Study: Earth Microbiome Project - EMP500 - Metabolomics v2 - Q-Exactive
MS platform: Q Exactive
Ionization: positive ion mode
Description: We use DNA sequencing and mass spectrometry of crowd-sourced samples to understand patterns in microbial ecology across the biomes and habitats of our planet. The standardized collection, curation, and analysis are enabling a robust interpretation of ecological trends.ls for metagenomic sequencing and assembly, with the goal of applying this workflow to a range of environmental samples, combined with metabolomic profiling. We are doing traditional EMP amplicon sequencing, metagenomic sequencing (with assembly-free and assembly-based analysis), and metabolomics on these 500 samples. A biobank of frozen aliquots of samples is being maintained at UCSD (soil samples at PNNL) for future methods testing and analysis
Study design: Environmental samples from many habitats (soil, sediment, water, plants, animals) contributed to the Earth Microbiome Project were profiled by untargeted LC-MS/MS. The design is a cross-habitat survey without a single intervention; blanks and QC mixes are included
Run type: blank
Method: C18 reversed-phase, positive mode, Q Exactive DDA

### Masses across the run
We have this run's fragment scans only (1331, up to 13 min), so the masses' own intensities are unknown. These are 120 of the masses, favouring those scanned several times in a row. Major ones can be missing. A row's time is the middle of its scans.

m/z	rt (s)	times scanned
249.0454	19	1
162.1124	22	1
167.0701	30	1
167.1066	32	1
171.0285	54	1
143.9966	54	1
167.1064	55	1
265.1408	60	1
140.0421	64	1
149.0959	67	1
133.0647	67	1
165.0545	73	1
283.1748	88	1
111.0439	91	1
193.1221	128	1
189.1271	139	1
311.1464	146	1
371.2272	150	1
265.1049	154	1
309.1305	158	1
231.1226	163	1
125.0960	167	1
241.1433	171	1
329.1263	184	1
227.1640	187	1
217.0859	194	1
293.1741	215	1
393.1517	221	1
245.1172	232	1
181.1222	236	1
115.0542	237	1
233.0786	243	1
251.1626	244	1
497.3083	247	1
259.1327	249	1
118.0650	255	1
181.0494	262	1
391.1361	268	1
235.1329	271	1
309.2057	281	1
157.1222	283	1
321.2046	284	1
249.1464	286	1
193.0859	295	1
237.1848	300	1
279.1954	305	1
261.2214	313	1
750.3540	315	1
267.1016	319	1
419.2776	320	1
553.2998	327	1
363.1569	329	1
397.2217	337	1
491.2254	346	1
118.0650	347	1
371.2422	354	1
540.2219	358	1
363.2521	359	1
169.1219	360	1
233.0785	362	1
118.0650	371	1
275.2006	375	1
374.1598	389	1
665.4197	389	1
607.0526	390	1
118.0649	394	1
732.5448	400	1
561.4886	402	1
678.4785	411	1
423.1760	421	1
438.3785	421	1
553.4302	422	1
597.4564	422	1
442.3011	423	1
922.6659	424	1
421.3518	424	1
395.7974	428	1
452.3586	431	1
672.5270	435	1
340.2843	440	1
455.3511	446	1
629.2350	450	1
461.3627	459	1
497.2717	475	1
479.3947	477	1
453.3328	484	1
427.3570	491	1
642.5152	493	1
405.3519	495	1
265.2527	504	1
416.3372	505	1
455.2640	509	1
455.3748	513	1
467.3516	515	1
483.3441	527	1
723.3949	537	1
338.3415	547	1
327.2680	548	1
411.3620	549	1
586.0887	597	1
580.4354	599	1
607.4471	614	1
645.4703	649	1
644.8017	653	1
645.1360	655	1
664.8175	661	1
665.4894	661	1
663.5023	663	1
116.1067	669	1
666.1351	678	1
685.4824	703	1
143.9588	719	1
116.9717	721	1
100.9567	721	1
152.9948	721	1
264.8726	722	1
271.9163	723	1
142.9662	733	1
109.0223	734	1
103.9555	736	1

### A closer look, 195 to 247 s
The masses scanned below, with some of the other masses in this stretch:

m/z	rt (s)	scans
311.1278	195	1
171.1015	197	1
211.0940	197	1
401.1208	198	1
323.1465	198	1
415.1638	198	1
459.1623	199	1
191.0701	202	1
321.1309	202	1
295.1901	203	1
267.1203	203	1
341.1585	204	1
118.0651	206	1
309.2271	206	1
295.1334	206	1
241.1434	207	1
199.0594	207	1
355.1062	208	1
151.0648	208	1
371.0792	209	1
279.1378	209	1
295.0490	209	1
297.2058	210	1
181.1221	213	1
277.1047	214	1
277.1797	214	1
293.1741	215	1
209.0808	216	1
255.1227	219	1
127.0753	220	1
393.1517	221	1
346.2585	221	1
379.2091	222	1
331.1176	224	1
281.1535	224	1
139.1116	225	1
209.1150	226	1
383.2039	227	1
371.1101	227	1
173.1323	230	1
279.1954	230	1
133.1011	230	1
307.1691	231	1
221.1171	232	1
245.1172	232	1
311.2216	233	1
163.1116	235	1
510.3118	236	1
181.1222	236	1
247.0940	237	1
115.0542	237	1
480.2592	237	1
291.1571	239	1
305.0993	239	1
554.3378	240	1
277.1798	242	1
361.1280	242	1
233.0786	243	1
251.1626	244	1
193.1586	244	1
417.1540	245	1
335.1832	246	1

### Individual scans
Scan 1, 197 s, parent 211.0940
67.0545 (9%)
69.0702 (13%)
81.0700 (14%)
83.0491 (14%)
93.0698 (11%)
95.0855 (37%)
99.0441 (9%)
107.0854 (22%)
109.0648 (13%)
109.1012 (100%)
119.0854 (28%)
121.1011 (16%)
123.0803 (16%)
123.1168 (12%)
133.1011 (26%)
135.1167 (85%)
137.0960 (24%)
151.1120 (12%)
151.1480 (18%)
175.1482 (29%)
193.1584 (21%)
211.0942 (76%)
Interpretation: Likely formula C9H16O4 ([M+Na]+, ion C9H16NaO4+).
Assigned peaks: 67.0545 = C5H7+ (loss of C4H9NaO4) | 69.0702 = C5H9+ (loss of C4H7NaO4) | 81.0700 = C6H9+ (loss of C3H7NaO4) | 83.0491 = C5H7O+ (loss of C4H9NaO3) | 93.0698 = C7H9+ | 95.0855 = C7H11+ (loss of C2H5NaO4) | 99.0441 = C5H7O2+ (loss of C4H9NaO2) | 107.0854 = C8H11+ | 109.0648 = C7H9O+ | 109.1012 = C8H13+ (loss of CH3NaO4) | 119.0854 = C9H11+ | 123.0803 = C8H11O+ | 137.0960 = C9H13O+ | 211.0942 = C9H16NaO4+ (precursor)
Ranked candidates for C9H16O4 [M+Na]+: 0.11 Azelaic acid, O=C(O)CCCCCCCC(=O)O | 0.04 4,6-dihydroxy-3,5,7-trimethyloxepan-2-one, CC1OC(=O)C(C)C(O)C(C)C1O | 0.85 something else

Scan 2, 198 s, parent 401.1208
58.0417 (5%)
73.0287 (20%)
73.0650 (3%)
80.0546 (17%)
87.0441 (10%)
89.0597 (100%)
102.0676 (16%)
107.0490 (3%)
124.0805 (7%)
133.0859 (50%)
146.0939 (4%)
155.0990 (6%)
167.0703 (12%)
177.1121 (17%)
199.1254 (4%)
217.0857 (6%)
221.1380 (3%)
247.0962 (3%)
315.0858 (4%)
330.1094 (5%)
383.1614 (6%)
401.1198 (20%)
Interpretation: Best ion formula, uncertain: C19H22NaO8+.
Assigned peaks: 73.0287 = C3H5O2+ | 87.0441 = C4H7O2+ | 89.0597 = C4H9O2+ | 133.0859 = C6H13O3+ | 167.0703 = C9H11O3+ | 177.1121 = C8H17O4+ | 217.0857 = C13H13O3+ (loss of C6H9NaO5) | 401.1198 = C19H22NaO8+ (precursor)

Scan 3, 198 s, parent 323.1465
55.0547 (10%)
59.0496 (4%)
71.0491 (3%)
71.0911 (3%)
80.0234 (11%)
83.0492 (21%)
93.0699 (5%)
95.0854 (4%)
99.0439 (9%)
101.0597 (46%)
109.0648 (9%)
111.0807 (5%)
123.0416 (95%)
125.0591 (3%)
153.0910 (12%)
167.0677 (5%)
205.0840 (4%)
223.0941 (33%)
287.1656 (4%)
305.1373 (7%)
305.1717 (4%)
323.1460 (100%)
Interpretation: Likely formula C15H24O6 ([M+Na]+, ion C15H24NaO6+).
Assigned peaks: 55.0547 = C4H7+ | 83.0492 = C5H7O+ | 93.0699 = C7H9+ | 99.0439 = C5H7O2+ | 101.0597 = C5H9O2+ | 109.0648 = C7H9O+ | 111.0807 = C7H11O+ | 123.0416 = C5H8NaO2+ | 153.0910 = C9H13O2+ (loss of C6H11NaO4) | 167.0677 = C7H12NaO3+ (loss of C8H12O3) | 223.0941 = C10H16NaO4+ (loss of C5H8O2) | 323.1460 = C15H24NaO6+ (precursor)

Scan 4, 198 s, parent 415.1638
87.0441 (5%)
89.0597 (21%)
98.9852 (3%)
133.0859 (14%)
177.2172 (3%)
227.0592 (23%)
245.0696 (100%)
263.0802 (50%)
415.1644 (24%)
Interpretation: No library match. Tentative formulas, best first: C16H33O8P2+, score 0.36; C21H29NaO5P+, score 0.13. Low-mass fragments fit 133.0859 C6H13O3+, 89.0597 C4H9O2+, 87.0441 C4H7O2+. Often a marker: 89.0597 (polyethylene glycol unit); isomers are possible.

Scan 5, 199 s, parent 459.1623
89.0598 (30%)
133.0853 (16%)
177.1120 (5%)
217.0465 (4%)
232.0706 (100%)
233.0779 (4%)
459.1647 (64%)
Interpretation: [M+Na]+ of C22H28O9; best candidate, uncertain: COc1cc(C(O)C(CO)Oc2c(OC)cc(C=CCO)cc2OC)cc(OC)c1O.
Assigned peaks: 89.0598 = C4H9O2+ | 133.0853 = C6H13O3+ | 177.1120 = C8H17O4+ | 232.0706 = C11H13NaO4+• | 233.0779 = C11H14NaO4+ | 459.1647 = C22H28NaO9+ (precursor)
Ranked candidates for C22H28O9 [M+Na]+: 0.53 COc1cc(C(O)C(CO)Oc2c(OC)cc(C=CCO)cc2OC)cc(OC)c1O | 0.47 something else

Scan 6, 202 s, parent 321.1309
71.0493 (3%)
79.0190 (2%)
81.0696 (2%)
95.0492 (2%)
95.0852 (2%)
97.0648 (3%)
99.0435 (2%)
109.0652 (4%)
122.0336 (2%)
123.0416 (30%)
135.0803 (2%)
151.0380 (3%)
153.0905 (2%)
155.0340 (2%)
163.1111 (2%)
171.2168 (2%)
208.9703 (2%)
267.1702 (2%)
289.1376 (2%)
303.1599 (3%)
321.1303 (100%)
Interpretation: Best ion formula, uncertain: C15H22NaO6+.
Assigned peaks: 71.0493 = C4H7O+ | 81.0696 = C6H9+ | 95.0492 = C6H7O+ | 95.0852 = C7H11+ | 97.0648 = C6H9O+ | 99.0435 = C5H7O2+ | 109.0652 = C7H9O+ | 123.0416 = C5H8NaO2+ (loss of C10H14O4) | 135.0803 = C9H11O+ (loss of C6H11NaO5) | 151.0380 = C8H7O3+ (loss of C7H15NaO3) | 153.0905 = C9H13O2+ (loss of C6H9NaO4) | 155.0340 = C7H7O4+ (loss of C8H15NaO2) | 163.1111 = C11H15O+ (loss of C4H7NaO5) | 321.1303 = C15H22NaO6+ (precursor)
Ranked candidates for C15H22O6 [M+Na]+: 0.34 Phomopsolidone B, CC=C(C)C(=O)OC(C=CC(O)C(C)O)C1CCC(=O)O1 | 0.66 something else

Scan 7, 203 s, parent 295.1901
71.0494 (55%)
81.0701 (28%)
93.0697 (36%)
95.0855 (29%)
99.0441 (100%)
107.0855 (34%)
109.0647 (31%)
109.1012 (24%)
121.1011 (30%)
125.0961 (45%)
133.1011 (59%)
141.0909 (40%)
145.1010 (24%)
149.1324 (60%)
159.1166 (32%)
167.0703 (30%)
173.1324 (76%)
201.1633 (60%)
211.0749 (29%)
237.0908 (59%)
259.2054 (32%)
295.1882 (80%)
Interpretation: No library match. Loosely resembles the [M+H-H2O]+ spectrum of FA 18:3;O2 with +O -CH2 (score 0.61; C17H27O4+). Tentative formulas, best first: C17H27O4+, score 0.59. Assuming C17H27O4+: assigned product ions: 201.1633 C15H21+, 173.1324 C13H17+, 167.0703 C9H11O3+, 159.1166 C12H15+, 149.1324 C11H17+, 145.1010 C11H13+, 141.0909 C8H13O2+, 133.1011 C10H13+, 125.0961 C8H13O+, 121.1011 C9H13+, 109.1012 C8H13+, 109.0647 C7H9O+, 107.0855 C8H11+, 99.0441 C5H7O2+, 95.0855 C7H11+, 93.0697 C7H9+, 81.0701 C6H9+, 71.0494 C4H7O+. Losses from the precursor: C6H10O4 to 149.1324.

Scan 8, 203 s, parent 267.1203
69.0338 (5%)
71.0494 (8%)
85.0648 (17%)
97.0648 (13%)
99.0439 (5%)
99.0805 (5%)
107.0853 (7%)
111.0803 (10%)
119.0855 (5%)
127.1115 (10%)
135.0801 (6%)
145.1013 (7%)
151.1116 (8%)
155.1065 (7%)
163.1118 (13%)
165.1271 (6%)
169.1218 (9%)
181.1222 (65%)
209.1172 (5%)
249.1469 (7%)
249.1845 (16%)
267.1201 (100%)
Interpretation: Best ion formula, uncertain: C12H20NaO5+. This scan alone may not settle the call.
Assigned peaks: 69.0338 = C4H5O+ (loss of C8H15NaO4) | 71.0494 = C4H7O+ (loss of C8H13NaO4) | 85.0648 = C5H9O+ (loss of C7H11NaO4) | 97.0648 = C6H9O+ (loss of C6H11NaO4) | 99.0439 = C5H7O2+ (loss of C7H13NaO3) | 99.0805 = C6H11O+ (loss of C6H9NaO4) | 107.0853 = C8H11+ (loss of C4H9NaO5) | 111.0803 = C7H11O+ (loss of C5H9NaO4) | 119.0855 = C9H11+ | 127.1115 = C8H15O+ (loss of C4H5NaO4) | 135.0801 = C9H11O+ | 145.1013 = C11H13+ | 151.1116 = C10H15O+ (loss of C2H5NaO4) | 155.1065 = C9H15O2+ (loss of C3H5NaO3) | 163.1118 = C11H15O+ | 165.1271 = C11H17O+ (loss of CH3NaO4) | 169.1218 = C10H17O2+ (loss of C2H3NaO3) | 181.1222 = C11H17O2+ (loss of CH3NaO3) | 209.1172 = C12H17O3+ | 267.1201 = C12H20NaO5+ (precursor)

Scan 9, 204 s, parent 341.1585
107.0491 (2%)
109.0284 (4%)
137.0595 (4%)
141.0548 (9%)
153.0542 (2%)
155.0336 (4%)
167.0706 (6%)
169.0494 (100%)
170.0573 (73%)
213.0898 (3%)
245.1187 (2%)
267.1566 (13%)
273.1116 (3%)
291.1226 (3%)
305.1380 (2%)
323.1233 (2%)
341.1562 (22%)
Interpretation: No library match. Tentative formulas, best first: C17H25O7+, score 0.23. Low-mass fragments fit 169.0494 C8H9O4+, 167.0706 C9H11O3+, 141.0548 C7H9O3+.

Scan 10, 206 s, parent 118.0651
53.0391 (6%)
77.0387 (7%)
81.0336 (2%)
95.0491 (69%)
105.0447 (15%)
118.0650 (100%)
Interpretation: Best ion formula, uncertain: C8H8N+.

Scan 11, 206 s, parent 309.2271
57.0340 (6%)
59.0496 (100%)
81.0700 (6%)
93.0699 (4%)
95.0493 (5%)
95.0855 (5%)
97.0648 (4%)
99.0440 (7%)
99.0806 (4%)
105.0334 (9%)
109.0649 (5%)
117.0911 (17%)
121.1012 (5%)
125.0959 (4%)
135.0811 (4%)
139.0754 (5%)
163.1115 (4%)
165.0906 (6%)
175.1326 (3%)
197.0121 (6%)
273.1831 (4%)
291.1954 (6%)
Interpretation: Likely formula C15H32O6 ([M+H]+, ion C15H33O6+).
Assigned peaks: 57.0340 = C3H5O+ | 59.0496 = C3H7O+ | 81.0700 = C6H9+ | 95.0493 = C6H7O+ | 95.0855 = C7H11+ | 97.0648 = C6H9O+ | 99.0440 = C5H7O2+ | 105.0334 = C7H5O+ | 109.0649 = C7H9O+ | 117.0911 = C6H13O2+ (loss of C9H20O4) | 121.1012 = C9H13+ | 139.0754 = C8H11O2+ | 163.1115 = C11H15O+ | 165.0906 = C10H13O2+

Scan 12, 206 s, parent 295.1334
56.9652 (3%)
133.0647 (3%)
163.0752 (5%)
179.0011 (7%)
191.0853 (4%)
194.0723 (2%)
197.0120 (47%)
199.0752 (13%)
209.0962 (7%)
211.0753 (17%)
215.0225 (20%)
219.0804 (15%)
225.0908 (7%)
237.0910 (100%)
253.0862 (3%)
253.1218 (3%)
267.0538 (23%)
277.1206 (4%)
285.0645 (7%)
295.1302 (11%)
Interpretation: Likely formula C19H18O3 ([M+H]+, ion C19H19O3+).
Assigned peaks: 163.0752 = C10H11O2+ (loss of C9H8O) | 199.0752 = C13H11O2+ (loss of C6H8O) | 209.0962 = C15H13O+ (loss of C4H6O2) | 211.0753 = C14H11O2+ (loss of C5H8O) | 219.0804 = C16H11O+ (loss of C3H8O2) | 225.0908 = C15H13O2+ (loss of C4H6O) | 237.0910 = C16H13O2+ (loss of C3H6O) | 295.1302 = C19H19O3+ (precursor)
Ranked candidates for C19H18O3 [M+H]+: 0.14 O=C1C=CCCc2ccc(O)c(c2)-c2cc(ccc2O)CC1 | 0.08 O=C1C=CCCCc2ccc(O)c(c2)-c2cc(ccc2O)C1 | 0.03 O=C1C=CCc2ccc(O)c(c2)-c2cc(ccc2O)CCC1 | 0.75 something else

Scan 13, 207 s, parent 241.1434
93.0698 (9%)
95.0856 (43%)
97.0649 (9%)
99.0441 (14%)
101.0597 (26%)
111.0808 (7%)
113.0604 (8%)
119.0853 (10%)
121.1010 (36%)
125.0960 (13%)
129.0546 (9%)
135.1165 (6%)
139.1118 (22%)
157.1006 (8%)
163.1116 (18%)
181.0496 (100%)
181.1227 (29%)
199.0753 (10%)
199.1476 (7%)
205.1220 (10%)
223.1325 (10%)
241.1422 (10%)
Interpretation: Best ion formula, uncertain: C13H21O4+.
Assigned peaks: 93.0698 = C7H9+ (loss of C6H12O4) | 95.0856 = C7H11+ (loss of C6H10O4) | 97.0649 = C6H9O+ (loss of C7H12O3) | 99.0441 = C5H7O2+ (loss of C8H14O2) | 101.0597 = C5H9O2+ (loss of C8H12O2) | 111.0808 = C7H11O+ (loss of C6H10O3) | 113.0604 = C6H9O2+ (loss of C7H12O2) | 119.0853 = C9H11+ (loss of C4H10O4) | 121.1010 = C9H13+ (loss of C4H8O4) | 125.0960 = C8H13O+ (loss of C5H8O3) | 129.0546 = C6H9O3+ (loss of C7H12O) | 135.1165 = C10H15+ (loss of C3H6O4) | 139.1118 = C9H15O+ (loss of C4H6O3) | 157.1006 = C12H13+ | 163.1116 = C11H15O+ (loss of C2H6O3) | 181.1227 = C11H17O2+ (loss of C2H4O2) | 205.1220 = C13H17O2+ (loss of 2 H2O) | 223.1325 = C13H19O3+ (loss of H2O) | 241.1422 = C13H21O4+ (precursor)

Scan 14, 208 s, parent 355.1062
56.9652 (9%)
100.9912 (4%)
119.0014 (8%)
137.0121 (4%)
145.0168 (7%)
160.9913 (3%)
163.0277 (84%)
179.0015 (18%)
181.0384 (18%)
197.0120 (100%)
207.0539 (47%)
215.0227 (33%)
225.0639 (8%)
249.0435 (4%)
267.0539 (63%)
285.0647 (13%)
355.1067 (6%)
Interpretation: Reads as metal adduct ion.

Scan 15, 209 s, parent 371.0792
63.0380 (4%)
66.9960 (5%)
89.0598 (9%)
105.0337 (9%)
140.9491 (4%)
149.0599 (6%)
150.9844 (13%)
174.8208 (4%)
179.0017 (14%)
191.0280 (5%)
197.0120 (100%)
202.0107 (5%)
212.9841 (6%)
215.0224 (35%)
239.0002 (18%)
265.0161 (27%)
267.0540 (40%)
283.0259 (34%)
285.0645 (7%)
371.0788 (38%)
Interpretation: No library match. Tentative formulas, best first: C16H19O8S+, score 0.66. Top candidate: [M+H]+ of C16H18O8S. Assuming C16H19O8S+: peaks explained: 283.0259 C12H11O6S+, 267.0540 C9H15O7S+, 265.0161 C12H9O5S+, 239.0002 C10H7O5S+, 215.0224 C5H11O7S+, 197.0120 C5H9O6S+, 179.0017 C5H7O5S+, 149.0599 C9H9O2+, 140.9491 CHO6S+, 105.0337 C7H5O+, 89.0598 C4H9O2+.

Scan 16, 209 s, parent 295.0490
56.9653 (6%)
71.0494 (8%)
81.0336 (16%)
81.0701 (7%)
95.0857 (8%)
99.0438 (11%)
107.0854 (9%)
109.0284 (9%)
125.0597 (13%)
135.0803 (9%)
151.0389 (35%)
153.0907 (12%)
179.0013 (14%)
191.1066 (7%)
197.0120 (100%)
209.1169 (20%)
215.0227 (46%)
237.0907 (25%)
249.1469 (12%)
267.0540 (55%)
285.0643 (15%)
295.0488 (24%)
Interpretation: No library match. No confident formula. Losses from the precursor: CO to 267.0540. Low-mass fragments fit 135.0803 C9H11O+, 125.0597 C7H9O2+, 109.0284 C6H5O2+, 107.0854 C8H11+, 99.0438 C5H7O2+, 95.0857 C7H11+, 81.0701 C6H9+, 81.0336 C5H5O+, 71.0494 C4H7O+.

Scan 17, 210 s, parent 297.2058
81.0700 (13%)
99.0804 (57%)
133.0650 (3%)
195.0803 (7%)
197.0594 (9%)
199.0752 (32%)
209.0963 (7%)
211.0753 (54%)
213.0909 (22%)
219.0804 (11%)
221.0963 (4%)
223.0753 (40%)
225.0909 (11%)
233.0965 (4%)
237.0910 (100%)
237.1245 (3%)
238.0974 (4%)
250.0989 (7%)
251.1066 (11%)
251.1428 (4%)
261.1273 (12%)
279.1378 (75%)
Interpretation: Best ion formula, uncertain: C17H29O4+. This scan alone may not settle the call. Much of the strong signal is not assigned to this ion.

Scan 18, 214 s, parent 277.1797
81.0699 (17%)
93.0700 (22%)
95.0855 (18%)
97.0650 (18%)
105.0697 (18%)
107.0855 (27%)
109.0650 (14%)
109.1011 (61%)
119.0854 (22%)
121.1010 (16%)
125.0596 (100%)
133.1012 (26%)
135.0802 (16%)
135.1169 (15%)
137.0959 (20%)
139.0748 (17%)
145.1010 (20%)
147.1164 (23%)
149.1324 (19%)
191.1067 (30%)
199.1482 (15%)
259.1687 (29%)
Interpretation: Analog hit: Dihydroartemisinin | CC1CCC2C(C)C(O)OC3OC4(C)CCC1C32OO4 | [M+H-2H2O]+ | delta +28.0313 | +C2H4. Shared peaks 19, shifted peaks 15. Ion formula C17H25O3+. The scaffold is a hypothesis.
Assigned peaks: 81.0699 = C6H9+ (loss of C11H16O3) | 93.0700 = C7H9+ (loss of C10H16O3) | 95.0855 = C7H11+ (loss of C10H14O3) | 97.0650 = C6H9O+ (loss of C11H16O2) | 105.0697 = C8H9+ (loss of C9H16O3) | 107.0855 = C8H11+ (loss of C9H14O3) | 109.0650 = C7H9O+ (loss of C10H16O2) | 109.1011 = C8H13+ (loss of C9H12O3) | 119.0854 = C9H11+ (loss of C8H14O3) | 121.1010 = C9H13+ (loss of C8H12O3) | 125.0596 = C7H9O2+ (loss of C10H16O) | 133.1012 = C10H13+ (loss of C7H12O3) | 135.0802 = C9H11O+ (loss of C8H14O2) | 135.1169 = C10H15+ (loss of C7H10O3) | 137.0959 = C9H13O+ (loss of C8H12O2) | 145.1010 = C11H13+ (loss of C6H12O3) | 147.1164 = C11H15+ (loss of C6H10O3) | 149.1324 = C11H17+ (loss of C6H8O3) | 191.1067 = C12H15O2+ (loss of C5H10O) | 199.1482 = C15H19+ (loss of C2H6O3) | 259.1687 = C17H23O2+ (loss of H2O)

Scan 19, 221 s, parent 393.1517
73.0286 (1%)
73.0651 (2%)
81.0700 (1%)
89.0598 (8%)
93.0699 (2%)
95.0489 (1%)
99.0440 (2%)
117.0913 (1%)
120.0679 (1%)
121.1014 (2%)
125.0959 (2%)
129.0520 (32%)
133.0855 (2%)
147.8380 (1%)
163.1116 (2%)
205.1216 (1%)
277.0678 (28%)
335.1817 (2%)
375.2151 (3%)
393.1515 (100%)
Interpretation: Likely formula C18H26O8 ([M+Na]+, ion C18H26NaO8+).
Assigned peaks: 73.0651 = C4H9O+ | 81.0700 = C6H9+ | 89.0598 = C4H9O2+ | 93.0699 = C7H9+ | 95.0489 = C6H7O+ | 99.0440 = C5H7O2+ | 121.1014 = C9H13+ | 125.0959 = C8H13O+ | 129.0520 = C4H10NaO3+ | 133.0855 = C6H13O3+ | 163.1116 = C11H15O+ | 205.1216 = C13H17O2+ (loss of C5H9NaO6) | 277.0678 = C12H14NaO6+ (loss of C6H12O2) | 393.1515 = C18H26NaO8+ (precursor)
Ranked candidates for C18H26O8 [M+Na]+: 0.18 CCOCCOCCOC(=O)c1ccccc1C(=O)OCCOCCO (in silico) | 0.82 something else

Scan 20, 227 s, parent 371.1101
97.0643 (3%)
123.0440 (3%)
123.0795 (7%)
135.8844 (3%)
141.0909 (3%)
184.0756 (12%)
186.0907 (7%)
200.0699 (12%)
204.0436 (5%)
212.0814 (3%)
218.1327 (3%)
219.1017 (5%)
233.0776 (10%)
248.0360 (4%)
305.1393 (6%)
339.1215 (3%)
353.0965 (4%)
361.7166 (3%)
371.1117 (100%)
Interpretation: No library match. No confident formula. Low-mass fragments fit 141.0909 C8H13O2+, 123.0440 C7H7O2+, 97.0643 C6H9O+.

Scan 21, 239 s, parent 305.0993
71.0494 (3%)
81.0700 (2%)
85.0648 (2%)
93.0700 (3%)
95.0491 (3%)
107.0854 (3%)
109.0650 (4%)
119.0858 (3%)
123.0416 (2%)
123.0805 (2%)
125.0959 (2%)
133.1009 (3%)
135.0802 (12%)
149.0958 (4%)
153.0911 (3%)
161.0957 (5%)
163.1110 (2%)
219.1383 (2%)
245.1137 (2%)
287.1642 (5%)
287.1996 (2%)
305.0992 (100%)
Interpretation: The ion is C14H18NaO6+. Another ion of the same compound would help confirm this.
Assigned peaks: 71.0494 = C4H7O+ | 81.0700 = C6H9+ | 85.0648 = C5H9O+ | 93.0700 = C7H9+ | 95.0491 = C6H7O+ | 107.0854 = C8H11+ (loss of C6H7NaO6) | 109.0650 = C7H9O+ (loss of C7H9NaO5) | 119.0858 = C9H11+ (loss of C5H7NaO6) | 123.0416 = C5H8NaO2+ (loss of C9H10O4) | 123.0805 = C8H11O+ (loss of C6H7NaO5) | 125.0959 = C8H13O+ (loss of C6H5NaO5) | 133.1009 = C10H13+ (loss of C4H5NaO6) | 135.0802 = C9H11O+ (loss of C5H7NaO5) | 149.0958 = C10H13O+ (loss of C4H5NaO5) | 153.0911 = C9H13O2+ (loss of C5H5NaO4) | 161.0957 = C11H13O+ (loss of C3H5NaO5) | 163.1110 = C11H15O+ (loss of C3H3NaO5) | 305.0992 = C14H18NaO6+ (precursor)

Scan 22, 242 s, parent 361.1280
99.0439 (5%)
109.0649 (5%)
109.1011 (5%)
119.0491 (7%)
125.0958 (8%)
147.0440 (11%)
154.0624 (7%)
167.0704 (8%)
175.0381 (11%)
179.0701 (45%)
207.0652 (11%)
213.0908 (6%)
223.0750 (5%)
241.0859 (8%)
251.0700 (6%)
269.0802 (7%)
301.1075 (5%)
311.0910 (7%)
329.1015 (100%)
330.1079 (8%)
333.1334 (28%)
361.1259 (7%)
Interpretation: Likely formula C19H20O7 ([M+H]+, ion C19H21O7+).
Assigned peaks: 99.0439 = C5H7O2+ | 109.0649 = C7H9O+ | 109.1011 = C8H13+ | 119.0491 = C8H7O+ | 125.0958 = C8H13O+ | 147.0440 = C9H7O2+ | 167.0704 = C9H11O3+ (loss of C10H10O4) | 175.0381 = C10H7O3+ (loss of C9H14O4) | 179.0701 = C10H11O3+ (loss of C9H10O4) | 207.0652 = C11H11O4+ (loss of C8H10O3) | 213.0908 = C14H13O2+ (loss of C5H8O5) | 223.0750 = C15H11O2+ (loss of C4H10O5) | 241.0859 = C15H13O3+ (loss of C4H8O4) | 251.0700 = C16H11O3+ | 269.0802 = C16H13O4+ (loss of C3H8O3) | 301.1075 = C17H17O5+ (loss of C2H4O2) | 311.0910 = C18H15O5+ | 329.1015 = C18H17O6+ (loss of CH4O) | 333.1334 = C18H21O6+ (loss of CO) | 361.1259 = C19H21O7+ (precursor)

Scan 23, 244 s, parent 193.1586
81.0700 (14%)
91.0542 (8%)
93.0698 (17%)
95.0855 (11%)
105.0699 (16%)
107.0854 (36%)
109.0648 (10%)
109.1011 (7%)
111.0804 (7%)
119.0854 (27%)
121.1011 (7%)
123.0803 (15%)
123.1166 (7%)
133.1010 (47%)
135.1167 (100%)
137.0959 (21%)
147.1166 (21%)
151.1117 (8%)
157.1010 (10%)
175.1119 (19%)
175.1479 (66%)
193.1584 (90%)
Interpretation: Likely formula C13H20O ([M+H]+, ion C13H21O+).
Assigned peaks: 81.0700 = C6H9+ (loss of C7H12O) | 91.0542 = C7H7+ (loss of C6H14O) | 93.0698 = C7H9+ (loss of C6H12O) | 95.0855 = C7H11+ (loss of C6H10O) | 105.0699 = C8H9+ (loss of C5H12O) | 107.0854 = C8H11+ (loss of C5H10O) | 109.0648 = C7H9O+ (loss of C6H12) | 109.1011 = C8H13+ (loss of C5H8O) | 111.0804 = C7H11O+ (loss of C6H10) | 119.0854 = C9H11+ (loss of C4H10O) | 121.1011 = C9H13+ (loss of C4H8O) | 123.0803 = C8H11O+ (loss of C5H10) | 123.1166 = C9H15+ (loss of C4H6O) | 133.1010 = C10H13+ (loss of C3H8O) | 135.1167 = C10H15+ (loss of C3H6O) | 137.0959 = C9H13O+ (loss of C4H8) | 147.1166 = C11H15+ (loss of C2H6O) | 151.1117 = C10H15O+ (loss of C3H6) | 175.1479 = C13H19+ (loss of H2O) | 193.1584 = C13H21O+ (precursor)
Ranked candidates for C13H20O [M+H]+: 0.07 Ionone, CC(=O)C=CC1C(C)=CCCC1(C)C | 0.05 1-(3-methyl-6-prop-1-en-2-ylcyclohex-2-en-1-yl)propan-2-one, C=C(C)C1CCC(C)=CC1CC(C)=O | 0.04 pseudoionone, CC(=O)C=CC=C(C)CCC=C(C)C | 0.84 something else

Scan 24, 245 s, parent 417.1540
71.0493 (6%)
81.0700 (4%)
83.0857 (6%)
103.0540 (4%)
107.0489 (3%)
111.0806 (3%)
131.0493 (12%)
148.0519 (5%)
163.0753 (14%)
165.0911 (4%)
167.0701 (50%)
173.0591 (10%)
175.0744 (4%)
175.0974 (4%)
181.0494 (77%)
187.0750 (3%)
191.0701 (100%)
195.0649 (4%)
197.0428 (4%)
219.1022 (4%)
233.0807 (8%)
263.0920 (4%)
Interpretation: The ion is C22H25O8+.
Assigned peaks: 71.0493 = C4H7O+ | 83.0857 = C6H11+ | 131.0493 = C9H7O+ | 163.0753 = C10H11O2+ | 167.0701 = C9H11O3+ | 173.0591 = C11H9O2+ | 181.0494 = C9H9O4+ | 191.0701 = C11H11O3+ | 219.1022 = C13H15O3+ (loss of C9H10O5) | 233.0807 = C13H13O4+ (loss of C9H12O4) | 263.0920 = C14H15O5+ (loss of C8H10O3)

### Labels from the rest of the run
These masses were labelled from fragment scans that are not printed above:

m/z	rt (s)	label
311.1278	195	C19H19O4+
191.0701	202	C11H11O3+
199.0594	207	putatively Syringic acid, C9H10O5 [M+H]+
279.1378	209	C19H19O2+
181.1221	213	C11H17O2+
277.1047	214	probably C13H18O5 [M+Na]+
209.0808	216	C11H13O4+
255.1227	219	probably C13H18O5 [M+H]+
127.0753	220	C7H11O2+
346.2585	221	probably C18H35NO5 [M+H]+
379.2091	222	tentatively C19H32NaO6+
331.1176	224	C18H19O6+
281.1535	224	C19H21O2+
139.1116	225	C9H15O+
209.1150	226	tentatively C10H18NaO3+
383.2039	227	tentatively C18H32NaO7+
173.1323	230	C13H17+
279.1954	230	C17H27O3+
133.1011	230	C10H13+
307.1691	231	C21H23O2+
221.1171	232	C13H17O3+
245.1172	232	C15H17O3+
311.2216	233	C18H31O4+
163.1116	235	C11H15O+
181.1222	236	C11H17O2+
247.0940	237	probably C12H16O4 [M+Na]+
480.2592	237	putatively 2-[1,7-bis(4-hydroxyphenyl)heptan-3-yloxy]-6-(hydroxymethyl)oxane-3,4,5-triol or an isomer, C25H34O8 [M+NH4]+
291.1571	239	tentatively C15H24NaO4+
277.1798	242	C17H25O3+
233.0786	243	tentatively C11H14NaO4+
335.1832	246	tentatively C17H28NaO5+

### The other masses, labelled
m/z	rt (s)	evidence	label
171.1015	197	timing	probably [M+H-H2O]+ of the molecule that gives 211.0940 (C9H16O4)
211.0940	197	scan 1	probably C9H16O4 [M+Na]+
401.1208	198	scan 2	tentatively C19H22NaO8+
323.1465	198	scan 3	probably C15H24O6 [M+Na]+
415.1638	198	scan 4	unassigned
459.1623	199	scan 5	tentatively COc1cc(C(O)C(CO)Oc2c(OC)cc(C=CCO)cc2OC)cc(OC)c1O, C22H28O9 [M+Na]+
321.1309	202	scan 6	tentatively C15H22NaO6+
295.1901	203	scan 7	unassigned
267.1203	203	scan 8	tentatively C12H20NaO5+
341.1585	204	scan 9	unassigned
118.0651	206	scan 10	tentatively C8H8N+
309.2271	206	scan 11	probably C15H32O6 [M+H]+
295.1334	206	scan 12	probably C19H18O3 [M+H]+
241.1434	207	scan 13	tentatively C13H21O4+
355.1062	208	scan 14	probably a metal adduct ion
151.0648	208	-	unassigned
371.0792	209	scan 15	unassigned
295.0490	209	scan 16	unassigned
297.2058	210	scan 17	tentatively C17H29O4+ (the spectrum may be mixed)
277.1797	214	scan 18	C17H25O3+
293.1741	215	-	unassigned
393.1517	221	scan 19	probably C18H26O8 [M+Na]+
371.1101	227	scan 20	unassigned
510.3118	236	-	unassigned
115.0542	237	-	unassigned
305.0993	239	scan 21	probably C14H18NaO6+
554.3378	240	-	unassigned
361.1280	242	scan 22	probably C19H20O7 [M+H]+
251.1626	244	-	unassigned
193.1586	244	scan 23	probably C13H20O [M+H]+
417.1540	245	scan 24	C22H25O8+

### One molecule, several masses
- At 197 s, 2 masses probably come from one molecule, C9H16O4: 211.0940 [M+Na]+ and 171.1015 [M+H-H2O]+.